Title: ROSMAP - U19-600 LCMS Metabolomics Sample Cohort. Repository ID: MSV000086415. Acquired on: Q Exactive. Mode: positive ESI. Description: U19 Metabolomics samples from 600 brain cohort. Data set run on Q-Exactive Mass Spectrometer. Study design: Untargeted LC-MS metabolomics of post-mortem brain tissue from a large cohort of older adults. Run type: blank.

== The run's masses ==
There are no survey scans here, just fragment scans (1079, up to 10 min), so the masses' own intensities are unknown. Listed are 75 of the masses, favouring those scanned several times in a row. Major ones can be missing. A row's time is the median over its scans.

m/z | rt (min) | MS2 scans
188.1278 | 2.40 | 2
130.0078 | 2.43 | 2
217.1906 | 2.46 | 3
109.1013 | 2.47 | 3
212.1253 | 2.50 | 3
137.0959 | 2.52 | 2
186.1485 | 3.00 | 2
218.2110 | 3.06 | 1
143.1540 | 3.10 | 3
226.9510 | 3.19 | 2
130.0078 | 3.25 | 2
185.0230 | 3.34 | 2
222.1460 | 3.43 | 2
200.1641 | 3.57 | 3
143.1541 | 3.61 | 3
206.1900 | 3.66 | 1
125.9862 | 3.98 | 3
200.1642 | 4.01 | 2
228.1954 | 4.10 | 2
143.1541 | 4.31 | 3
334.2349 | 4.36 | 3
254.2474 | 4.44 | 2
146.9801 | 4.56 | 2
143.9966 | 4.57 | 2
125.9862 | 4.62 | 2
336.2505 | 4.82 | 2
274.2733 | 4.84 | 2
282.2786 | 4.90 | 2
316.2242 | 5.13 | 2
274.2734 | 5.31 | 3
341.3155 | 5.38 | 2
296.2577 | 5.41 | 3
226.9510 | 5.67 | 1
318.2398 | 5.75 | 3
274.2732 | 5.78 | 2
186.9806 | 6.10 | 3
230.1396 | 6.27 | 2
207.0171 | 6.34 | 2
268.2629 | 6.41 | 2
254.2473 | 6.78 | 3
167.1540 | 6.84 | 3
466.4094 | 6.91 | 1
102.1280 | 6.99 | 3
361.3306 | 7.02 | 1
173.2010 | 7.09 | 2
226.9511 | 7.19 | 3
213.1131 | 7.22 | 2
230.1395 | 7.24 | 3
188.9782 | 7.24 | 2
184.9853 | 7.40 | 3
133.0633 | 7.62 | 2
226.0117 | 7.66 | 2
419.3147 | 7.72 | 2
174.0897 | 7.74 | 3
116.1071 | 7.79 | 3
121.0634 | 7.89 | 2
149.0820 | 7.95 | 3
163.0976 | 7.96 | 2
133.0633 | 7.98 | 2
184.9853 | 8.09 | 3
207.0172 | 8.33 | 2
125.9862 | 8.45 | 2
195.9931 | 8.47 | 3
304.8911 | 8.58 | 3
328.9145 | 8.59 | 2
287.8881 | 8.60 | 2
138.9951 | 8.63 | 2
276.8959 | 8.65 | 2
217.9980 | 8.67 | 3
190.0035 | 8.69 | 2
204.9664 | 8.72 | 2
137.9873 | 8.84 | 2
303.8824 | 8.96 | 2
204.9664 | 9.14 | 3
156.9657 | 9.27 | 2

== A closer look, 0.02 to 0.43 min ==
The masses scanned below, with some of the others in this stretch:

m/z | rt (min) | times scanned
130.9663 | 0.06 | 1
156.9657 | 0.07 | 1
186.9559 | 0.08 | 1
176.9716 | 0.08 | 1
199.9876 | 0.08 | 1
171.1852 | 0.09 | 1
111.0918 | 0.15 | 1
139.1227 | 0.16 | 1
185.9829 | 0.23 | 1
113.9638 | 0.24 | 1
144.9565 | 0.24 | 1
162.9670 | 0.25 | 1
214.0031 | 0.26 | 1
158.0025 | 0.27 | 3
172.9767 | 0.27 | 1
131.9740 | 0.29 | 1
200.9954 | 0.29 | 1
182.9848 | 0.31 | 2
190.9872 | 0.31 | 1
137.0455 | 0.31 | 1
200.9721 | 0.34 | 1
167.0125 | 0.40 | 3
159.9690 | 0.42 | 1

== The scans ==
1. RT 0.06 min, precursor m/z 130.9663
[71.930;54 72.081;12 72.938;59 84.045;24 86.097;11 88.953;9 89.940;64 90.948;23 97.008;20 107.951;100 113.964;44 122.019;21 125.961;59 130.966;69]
Reads as iron adduct ion (FeC2H5NO2+).

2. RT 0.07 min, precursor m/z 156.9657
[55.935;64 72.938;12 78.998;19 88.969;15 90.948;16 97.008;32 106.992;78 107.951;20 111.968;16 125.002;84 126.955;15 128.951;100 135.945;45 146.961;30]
Reads as inorganic or metal-containing ion.

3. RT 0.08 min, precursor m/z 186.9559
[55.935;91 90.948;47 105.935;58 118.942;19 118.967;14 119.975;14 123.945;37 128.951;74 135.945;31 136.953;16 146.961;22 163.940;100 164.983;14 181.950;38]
Reads as inorganic or metal-containing ion.

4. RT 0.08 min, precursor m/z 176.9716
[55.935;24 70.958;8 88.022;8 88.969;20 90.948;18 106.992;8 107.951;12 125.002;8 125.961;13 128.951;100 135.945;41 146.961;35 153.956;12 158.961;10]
Reads as inorganic or metal-containing ion.

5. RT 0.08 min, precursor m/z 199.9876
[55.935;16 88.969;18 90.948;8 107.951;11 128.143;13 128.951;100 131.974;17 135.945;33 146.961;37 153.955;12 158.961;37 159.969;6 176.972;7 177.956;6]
Reads as inorganic or metal-containing ion.

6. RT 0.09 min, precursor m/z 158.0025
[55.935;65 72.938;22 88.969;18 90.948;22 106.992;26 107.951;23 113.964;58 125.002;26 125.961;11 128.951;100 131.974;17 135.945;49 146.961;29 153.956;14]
Reads as inorganic or metal-containing ion.

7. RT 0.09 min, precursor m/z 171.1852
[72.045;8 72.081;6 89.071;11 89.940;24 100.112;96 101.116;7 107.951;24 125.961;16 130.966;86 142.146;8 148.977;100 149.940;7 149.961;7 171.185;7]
The ion is C10H23N2+. A better scan would help confirm this. Some main peaks are unassigned, so the spectrum may be mixed.

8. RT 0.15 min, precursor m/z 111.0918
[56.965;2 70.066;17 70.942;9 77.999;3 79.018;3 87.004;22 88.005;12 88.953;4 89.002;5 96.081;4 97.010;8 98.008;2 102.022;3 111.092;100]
Ion formula probably C6H11N2+. A better scan would help confirm this.

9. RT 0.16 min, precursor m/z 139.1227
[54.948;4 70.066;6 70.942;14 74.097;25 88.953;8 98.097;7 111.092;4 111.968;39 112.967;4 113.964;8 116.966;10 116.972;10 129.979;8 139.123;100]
Ion formula probably C8H15N2+. Another ion of the same compound would help confirm this.

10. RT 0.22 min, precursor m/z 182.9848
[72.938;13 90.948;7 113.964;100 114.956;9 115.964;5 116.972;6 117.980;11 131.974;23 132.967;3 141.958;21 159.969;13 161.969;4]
Reads as inorganic or metal-containing ion.

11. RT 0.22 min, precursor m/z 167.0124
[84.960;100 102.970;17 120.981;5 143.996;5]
Reads as calcium adduct ion (CaC5H7N2O2+).

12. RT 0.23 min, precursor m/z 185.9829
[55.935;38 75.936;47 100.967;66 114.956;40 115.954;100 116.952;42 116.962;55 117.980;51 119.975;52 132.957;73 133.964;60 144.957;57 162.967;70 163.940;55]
Reads as inorganic or metal-containing ion.

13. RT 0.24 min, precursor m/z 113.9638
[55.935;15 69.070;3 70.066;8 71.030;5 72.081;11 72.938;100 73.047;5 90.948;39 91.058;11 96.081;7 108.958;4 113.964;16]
Reads as iron adduct ion (FeC2H4NO+).

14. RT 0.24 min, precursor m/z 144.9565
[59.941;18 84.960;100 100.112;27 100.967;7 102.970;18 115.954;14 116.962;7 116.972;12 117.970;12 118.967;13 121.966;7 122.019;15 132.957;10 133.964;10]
Reads as inorganic or metal-containing ion.

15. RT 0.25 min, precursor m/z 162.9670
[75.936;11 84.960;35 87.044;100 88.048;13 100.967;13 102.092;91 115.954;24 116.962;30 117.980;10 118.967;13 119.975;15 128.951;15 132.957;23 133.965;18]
Reads as inorganic or metal-containing ion.

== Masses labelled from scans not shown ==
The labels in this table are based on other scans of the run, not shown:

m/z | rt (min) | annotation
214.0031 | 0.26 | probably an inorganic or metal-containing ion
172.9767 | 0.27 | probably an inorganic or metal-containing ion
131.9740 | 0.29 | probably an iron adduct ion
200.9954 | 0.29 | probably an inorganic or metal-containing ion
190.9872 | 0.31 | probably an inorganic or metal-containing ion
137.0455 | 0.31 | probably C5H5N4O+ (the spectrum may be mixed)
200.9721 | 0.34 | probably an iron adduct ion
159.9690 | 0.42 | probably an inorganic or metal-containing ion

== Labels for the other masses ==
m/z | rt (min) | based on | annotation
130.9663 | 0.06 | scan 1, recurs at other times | probably an iron adduct ion (perhaps background, or a peak's tail)
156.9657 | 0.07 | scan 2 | probably an inorganic or metal-containing ion
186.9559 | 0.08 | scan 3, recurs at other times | probably an inorganic or metal-containing ion (perhaps background, or a peak's tail)
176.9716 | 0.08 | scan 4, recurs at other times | probably an inorganic or metal-containing ion (perhaps background, or a peak's tail)
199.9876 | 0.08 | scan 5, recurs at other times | probably an inorganic or metal-containing ion (perhaps background, or a peak's tail)
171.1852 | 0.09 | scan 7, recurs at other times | probably C10H23N2+ (the spectrum may be mixed) (perhaps background, or a peak's tail)
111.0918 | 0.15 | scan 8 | tentatively C6H11N2+
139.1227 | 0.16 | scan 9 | tentatively C8H15N2+
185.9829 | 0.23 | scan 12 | probably an inorganic or metal-containing ion
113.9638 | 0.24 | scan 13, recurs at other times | probably an iron adduct ion (perhaps background, or a peak's tail)
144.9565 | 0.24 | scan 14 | probably an inorganic or metal-containing ion
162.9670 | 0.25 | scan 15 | probably an inorganic or metal-containing ion
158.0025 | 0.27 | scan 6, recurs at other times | probably an inorganic or metal-containing ion (perhaps background, or a peak's tail)
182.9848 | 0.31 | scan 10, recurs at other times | probably an inorganic or metal-containing ion (perhaps background, or a peak's tail)
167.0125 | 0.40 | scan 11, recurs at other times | probably a calcium adduct ion (perhaps background, or a peak's tail)